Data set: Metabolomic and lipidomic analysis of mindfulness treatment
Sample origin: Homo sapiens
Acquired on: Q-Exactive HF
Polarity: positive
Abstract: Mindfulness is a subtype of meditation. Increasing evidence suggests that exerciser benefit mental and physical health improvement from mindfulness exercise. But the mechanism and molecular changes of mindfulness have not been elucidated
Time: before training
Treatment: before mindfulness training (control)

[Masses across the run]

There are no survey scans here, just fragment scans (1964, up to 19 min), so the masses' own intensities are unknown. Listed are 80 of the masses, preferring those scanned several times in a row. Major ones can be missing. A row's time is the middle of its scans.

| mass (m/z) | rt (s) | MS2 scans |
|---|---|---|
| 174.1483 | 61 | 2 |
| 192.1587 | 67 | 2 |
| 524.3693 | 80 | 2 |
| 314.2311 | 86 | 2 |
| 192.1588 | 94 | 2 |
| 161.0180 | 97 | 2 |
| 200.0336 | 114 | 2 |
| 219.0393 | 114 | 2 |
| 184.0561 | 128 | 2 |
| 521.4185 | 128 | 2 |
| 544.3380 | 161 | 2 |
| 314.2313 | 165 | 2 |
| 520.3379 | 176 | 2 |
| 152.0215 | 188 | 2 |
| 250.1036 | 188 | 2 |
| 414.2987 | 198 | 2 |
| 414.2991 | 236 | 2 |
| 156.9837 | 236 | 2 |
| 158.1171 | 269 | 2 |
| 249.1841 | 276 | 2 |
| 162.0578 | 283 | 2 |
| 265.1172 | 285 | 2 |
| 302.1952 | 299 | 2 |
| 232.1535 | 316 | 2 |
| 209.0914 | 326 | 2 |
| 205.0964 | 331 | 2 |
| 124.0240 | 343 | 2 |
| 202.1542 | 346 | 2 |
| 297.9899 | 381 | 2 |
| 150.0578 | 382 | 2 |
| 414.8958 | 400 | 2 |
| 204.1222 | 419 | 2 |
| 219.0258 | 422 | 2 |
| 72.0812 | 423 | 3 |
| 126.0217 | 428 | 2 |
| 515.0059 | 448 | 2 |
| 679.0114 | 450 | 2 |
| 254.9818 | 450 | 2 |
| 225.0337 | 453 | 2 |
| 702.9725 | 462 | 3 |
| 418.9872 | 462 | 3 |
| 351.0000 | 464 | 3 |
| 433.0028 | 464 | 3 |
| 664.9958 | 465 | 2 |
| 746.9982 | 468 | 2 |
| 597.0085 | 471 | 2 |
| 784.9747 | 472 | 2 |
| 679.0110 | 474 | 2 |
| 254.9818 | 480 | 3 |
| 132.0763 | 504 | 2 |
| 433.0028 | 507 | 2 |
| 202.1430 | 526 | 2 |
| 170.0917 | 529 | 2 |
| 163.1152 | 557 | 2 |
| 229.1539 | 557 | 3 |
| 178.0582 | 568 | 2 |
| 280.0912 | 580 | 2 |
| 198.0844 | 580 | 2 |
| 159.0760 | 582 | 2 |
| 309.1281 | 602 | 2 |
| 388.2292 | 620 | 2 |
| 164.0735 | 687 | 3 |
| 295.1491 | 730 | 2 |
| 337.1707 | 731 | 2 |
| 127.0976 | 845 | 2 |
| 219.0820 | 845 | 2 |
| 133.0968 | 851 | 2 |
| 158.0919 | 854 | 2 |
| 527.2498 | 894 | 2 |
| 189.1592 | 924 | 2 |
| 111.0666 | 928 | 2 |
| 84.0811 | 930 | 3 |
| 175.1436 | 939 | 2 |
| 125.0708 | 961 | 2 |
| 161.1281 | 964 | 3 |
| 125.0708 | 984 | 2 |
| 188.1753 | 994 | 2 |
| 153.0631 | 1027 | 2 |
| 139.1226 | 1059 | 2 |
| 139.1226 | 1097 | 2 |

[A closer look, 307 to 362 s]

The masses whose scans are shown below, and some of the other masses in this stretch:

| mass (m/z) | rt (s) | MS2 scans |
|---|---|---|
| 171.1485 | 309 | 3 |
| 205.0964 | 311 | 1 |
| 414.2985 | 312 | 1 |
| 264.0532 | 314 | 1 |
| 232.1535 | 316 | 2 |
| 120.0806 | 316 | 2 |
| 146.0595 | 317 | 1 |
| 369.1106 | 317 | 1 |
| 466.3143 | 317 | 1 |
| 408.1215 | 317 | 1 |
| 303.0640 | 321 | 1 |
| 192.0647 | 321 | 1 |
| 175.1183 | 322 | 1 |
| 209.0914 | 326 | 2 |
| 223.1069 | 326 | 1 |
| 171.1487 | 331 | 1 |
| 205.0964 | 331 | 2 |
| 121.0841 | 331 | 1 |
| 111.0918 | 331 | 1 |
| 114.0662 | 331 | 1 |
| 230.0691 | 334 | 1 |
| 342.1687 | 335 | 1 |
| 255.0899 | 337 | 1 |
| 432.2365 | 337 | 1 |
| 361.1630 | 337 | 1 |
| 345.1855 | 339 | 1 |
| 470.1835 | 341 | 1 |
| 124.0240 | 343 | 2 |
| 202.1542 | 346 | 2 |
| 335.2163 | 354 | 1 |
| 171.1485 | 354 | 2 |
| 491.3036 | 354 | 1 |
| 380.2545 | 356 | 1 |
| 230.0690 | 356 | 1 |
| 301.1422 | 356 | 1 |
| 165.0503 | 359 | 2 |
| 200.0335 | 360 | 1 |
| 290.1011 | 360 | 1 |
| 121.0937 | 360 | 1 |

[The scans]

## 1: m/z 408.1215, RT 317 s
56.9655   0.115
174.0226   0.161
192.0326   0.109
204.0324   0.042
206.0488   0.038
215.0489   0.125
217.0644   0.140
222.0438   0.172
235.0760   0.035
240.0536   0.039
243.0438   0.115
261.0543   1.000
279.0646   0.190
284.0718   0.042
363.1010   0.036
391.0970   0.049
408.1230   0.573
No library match. Formula candidates: C18H22N3O6S+ 0.88. Top candidate: [M+H]+ of C18H21N3O6S. Assuming C18H22N3O6S+: fragments: 391.0970 C18H19N2O6S+, 222.0438 C7H12NO5S+, 204.0324 C7H10NO4S+, 192.0326 C6H10NO4S+, 174.0226 C6H8NO3S+.

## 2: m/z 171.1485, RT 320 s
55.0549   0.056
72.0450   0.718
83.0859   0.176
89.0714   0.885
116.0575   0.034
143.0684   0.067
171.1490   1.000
Ion C9H19N2O+, likely [M+H]+ of C9H18N2O; structure open.
Assigned peaks:
- 171.1490 C9H19N2O+ (precursor)
- 89.0714 C3H9N2O+ (loss of C6H10)
- 83.0859 C6H11+ (loss of C3H8N2O)
- 72.0450 C3H6NO+ (loss of C6H13N)
- 55.0549 C4H7+ (loss of C5H12N2O)
Candidates for C9H18N2O [M+H]+, with the chance of each:
- 3-Cyclohexyl-1,1-dimethylurea, CN(C)C(=O)NC1CCCCC1 (28%)
- not listed (72%)

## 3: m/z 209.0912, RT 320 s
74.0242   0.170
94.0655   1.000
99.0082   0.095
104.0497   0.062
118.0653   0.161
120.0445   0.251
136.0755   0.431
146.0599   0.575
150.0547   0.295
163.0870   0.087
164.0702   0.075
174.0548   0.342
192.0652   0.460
Level 2: Kynurenine | C10H12N2O3 | [M+H]+ | Nc1ccccc1C(=O)CC(N)C(=O)O. Compound class: Organic oxygen compounds / Organooxygen compounds.
Assigned peaks:
- 192.0652 C10H10NO3+ (loss of NH3)
- 174.0548 C10H8NO2+ (loss of H2O + NH3)
- 164.0702 C9H10NO2+ (loss of CH3NO)
- 163.0870 C9H11N2O+ (loss of CH2O2)
- 150.0547 C8H8NO2+ (loss of C2H5NO)
- 146.0599 C9H8NO+ (loss of CH5NO2)
- 136.0755 C8H10NO+ (*CC(=O)c1ccccc1N)
- 120.0445 C7H6NO+ (*C(=O)c1ccccc1N)
- 118.0653 C8H8N+ (loss of C2H5NO3)
- 104.0497 C7H6N+ (loss of C3H7NO3)
- 99.0082 C4H3O3+ (loss of C6H10N2)
- 94.0655 C6H8N+ (*c1ccccc1N)
- 74.0242 C2H4NO2+ (loss of C8H9NO)

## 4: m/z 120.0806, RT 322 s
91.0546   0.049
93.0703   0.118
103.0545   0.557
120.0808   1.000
Composition C8H10N+; not identified further.
Assigned peaks:
- 120.0808 C8H10N+ (precursor)
- 103.0545 C8H7+ (loss of NH3)
- 93.0703 C7H9+ (loss of HCN)
- 91.0546 C7H7+ (loss of CH3N)

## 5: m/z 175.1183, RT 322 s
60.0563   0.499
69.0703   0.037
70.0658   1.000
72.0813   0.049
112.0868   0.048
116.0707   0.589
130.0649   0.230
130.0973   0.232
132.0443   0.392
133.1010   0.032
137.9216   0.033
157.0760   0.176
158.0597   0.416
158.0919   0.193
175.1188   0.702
Tentatively Arginine, NC(N)=NCCCC(N)C(=O)O or a related isomer (C6H14N4O2, [M+H]+). Class: Carboxylic acids and derivatives.
Assigned peaks:
- 175.1188 C6H15N4O2+ (precursor)
- 158.0919 C6H12N3O2+ (loss of NH3)
- 130.0973 C5H12N3O+ (loss of CH3NO)
- 116.0707 C5H10NO2+ (loss of CH5N3)
- 112.0868 C5H10N3+ (loss of CH5NO2)
- 72.0813 C4H10N+ (loss of C2H5N3O2)
- 70.0658 C4H8N+ (loss of C2H7N3O2)
Candidates for C6H14N4O2 [M+H]+, with the chance of each:
- Arginine, NC(N)=NCCCC(N)C(=O)O (33%)
- not listed (67%)

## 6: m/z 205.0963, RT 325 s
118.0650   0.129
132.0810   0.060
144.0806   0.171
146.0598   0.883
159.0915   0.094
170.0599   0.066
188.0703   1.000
[M+H]+ of Tryptophan (C11H12N2O2); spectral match. NC(Cc1c[nH]c2ccccc12)C(=O)O The isomer O=C(O)CNCc1c[nH]c2ccccc12 fits about as well. Compound class: Indoles and derivatives.
Assigned peaks:
- 188.0703 C11H10NO2+ (loss of NH3)
- 170.0599 C11H8NO+ (loss of H2O + NH3)
- 159.0915 C10H11N2+ (loss of CH2O2)
- 146.0598 C9H8NO+ (loss of C2H5NO)
- 144.0806 C10H10N+ (loss of CH3NO2)
- 132.0810 C9H10N+ (loss of C2H3NO2)
- 118.0650 C8H8N+ (loss of C3H5NO2)

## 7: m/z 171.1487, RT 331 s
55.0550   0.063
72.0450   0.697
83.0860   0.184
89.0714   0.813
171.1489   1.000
Ion C9H19N2O+, likely [M+H]+ of C9H18N2O; structure open.
Assigned peaks:
- 171.1489 C9H19N2O+ (precursor)
- 89.0714 C3H9N2O+ (loss of C6H10)
- 83.0860 C6H11+ (loss of C3H8N2O)
- 72.0450 C3H6NO+ (loss of C6H13N)
- 55.0550 C4H7+ (loss of C5H12N2O)
Candidates for C9H18N2O [M+H]+, with the chance of each:
- 3-Cyclohexyl-1,1-dimethylurea, CN(C)C(=O)NC1CCCCC1 (28%)
- not listed (72%)

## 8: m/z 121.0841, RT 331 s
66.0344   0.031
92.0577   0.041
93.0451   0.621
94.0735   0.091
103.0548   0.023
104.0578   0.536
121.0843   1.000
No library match. No confident formula. Losses from the precursor: NH3 to 104.0578, HCN to 94.0735.

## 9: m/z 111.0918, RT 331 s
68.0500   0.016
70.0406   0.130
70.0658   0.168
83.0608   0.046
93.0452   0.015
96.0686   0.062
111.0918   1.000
Best ion formula, uncertain: C6H11N2+.
Assigned peaks:
- 111.0918 C6H11N2+ (precursor)
- 83.0608 C4H7N2+ (loss of C2H4)
- 70.0658 C4H8N+ (loss of C2H3N)
- 68.0500 C4H6N+ (loss of C2H5N)

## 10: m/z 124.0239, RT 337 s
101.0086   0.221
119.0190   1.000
Likely magnesium adduct ion: MgC4H6NO2+. This scan alone may not settle the call.

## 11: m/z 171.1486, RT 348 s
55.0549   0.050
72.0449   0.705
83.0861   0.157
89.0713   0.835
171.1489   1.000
Ion C9H19N2O+, likely [M+H]+ of C9H18N2O; structure open.
Assigned peaks:
- 171.1489 C9H19N2O+ (precursor)
- 89.0713 C3H9N2O+ (loss of C6H10)
- 83.0861 C6H11+ (loss of C3H8N2O)
- 72.0449 C3H6NO+ (loss of C6H13N)
- 55.0549 C4H7+ (loss of C5H12N2O)
Candidates for C9H18N2O [M+H]+, with the chance of each:
- 3-Cyclohexyl-1,1-dimethylurea, CN(C)C(=O)NC1CCCCC1 (28%)
- not listed (72%)

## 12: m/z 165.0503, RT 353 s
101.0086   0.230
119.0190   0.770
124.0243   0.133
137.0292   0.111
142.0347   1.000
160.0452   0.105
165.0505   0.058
Likely magnesium adduct ion: MgC6H9N2O2+.

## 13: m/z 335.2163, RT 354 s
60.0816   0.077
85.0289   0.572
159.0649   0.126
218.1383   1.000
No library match. Formula candidates: C15H31N2O6+ 0.69. Top candidate: [M+H]+ of C15H30N2O6. Assuming C15H31N2O6+: assigned ions: 218.1383 C10H20NO4+, 159.0649 C7H11O4+, 85.0289 C4H5O2+, 60.0816 C3H10N+.

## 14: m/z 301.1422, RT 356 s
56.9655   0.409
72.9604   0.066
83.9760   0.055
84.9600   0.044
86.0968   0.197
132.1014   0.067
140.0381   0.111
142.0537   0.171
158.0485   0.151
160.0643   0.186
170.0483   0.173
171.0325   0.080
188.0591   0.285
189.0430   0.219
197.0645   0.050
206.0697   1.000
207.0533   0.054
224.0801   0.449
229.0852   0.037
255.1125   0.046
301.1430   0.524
Likely calcium adduct ion: CaC12H25N2O4+.

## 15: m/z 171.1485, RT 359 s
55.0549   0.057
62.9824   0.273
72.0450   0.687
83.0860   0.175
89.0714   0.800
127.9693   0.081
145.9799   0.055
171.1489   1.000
Likely 3-Cyclohexyl-1,1-dimethylurea, CN(C)C(=O)NC1CCCCC1 (C9H18N2O, [M+H]+).
Assigned peaks:
- 171.1489 C9H19N2O+ (precursor)
- 89.0714 C3H9N2O+ (loss of C6H10)
- 83.0860 C6H11+ (*C1CCCCC1)
- 72.0450 C3H6NO+ (loss of C6H13N)
- 55.0549 C4H7+ (loss of C5H12N2O)
Candidates for C9H18N2O [M+H]+, with the chance of each:
- 3-Cyclohexyl-1,1-dimethylurea, CN(C)C(=O)NC1CCCCC1 (72%)
- not listed (28%)

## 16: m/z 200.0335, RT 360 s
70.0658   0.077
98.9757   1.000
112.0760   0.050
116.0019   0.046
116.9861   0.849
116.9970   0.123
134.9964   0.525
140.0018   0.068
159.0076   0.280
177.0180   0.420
Likely calcium adduct ion: CaC5H10N3O3+.

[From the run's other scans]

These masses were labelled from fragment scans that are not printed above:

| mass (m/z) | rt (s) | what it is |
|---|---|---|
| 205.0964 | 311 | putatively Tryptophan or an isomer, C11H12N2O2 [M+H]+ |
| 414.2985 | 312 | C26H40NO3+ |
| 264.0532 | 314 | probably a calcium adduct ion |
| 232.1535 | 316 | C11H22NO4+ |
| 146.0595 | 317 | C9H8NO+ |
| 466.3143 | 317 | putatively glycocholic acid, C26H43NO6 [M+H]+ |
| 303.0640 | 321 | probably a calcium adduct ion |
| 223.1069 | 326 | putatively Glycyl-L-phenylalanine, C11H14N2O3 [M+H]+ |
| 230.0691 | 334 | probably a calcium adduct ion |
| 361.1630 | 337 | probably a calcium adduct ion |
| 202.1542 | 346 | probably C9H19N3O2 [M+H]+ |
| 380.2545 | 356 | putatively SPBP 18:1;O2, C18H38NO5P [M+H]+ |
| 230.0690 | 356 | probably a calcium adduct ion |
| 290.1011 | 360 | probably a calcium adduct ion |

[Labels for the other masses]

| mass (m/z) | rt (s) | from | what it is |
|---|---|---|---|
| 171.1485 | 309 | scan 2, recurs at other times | probably C9H18N2O [M+H]+ (perhaps background, or a peak's tail) |
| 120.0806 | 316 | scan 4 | C8H10N+ |
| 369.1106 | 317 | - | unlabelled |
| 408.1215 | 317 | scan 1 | unlabelled |
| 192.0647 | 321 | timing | probably [M+H-NH3]+ of the molecule that gives 209.0914 (putatively Kynurenine) |
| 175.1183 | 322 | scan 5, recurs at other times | tentatively Arginine or an isomer, C6H14N4O2 [M+H]+ (perhaps background, or a peak's tail) |
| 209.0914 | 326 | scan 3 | putatively Kynurenine, C10H12N2O3 [M+H]+ |
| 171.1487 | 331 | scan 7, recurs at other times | probably C9H18N2O [M+H]+ (perhaps background, or a peak's tail) |
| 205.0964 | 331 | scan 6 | putatively Tryptophan or an isomer, C11H12N2O2 [M+H]+ |
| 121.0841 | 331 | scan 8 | unlabelled |
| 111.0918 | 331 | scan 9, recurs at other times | tentatively C6H11N2+ (perhaps background, or a peak's tail) |
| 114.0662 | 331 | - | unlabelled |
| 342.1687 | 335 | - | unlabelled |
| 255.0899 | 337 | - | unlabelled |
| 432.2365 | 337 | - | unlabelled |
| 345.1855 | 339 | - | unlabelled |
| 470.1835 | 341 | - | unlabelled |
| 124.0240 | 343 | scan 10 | probably a magnesium adduct ion |
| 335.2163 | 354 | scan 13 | unlabelled |
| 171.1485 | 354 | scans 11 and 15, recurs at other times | likely 3-Cyclohexyl-1,1-dimethylurea, C9H18N2O [M+H]+ (perhaps background, or a peak's tail) |
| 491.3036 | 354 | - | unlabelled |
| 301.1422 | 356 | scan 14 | probably a calcium adduct ion |
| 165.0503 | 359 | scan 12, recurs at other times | probably a magnesium adduct ion (perhaps background, or a peak's tail) |
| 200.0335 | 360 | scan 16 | probably a calcium adduct ion |
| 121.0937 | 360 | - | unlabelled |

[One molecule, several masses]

- At 326 s, 2 masses probably come from one molecule, putatively Kynurenine (C10H12N2O3): 209.0914 [M+H]+ and 192.0647 [M+H-NH3]+.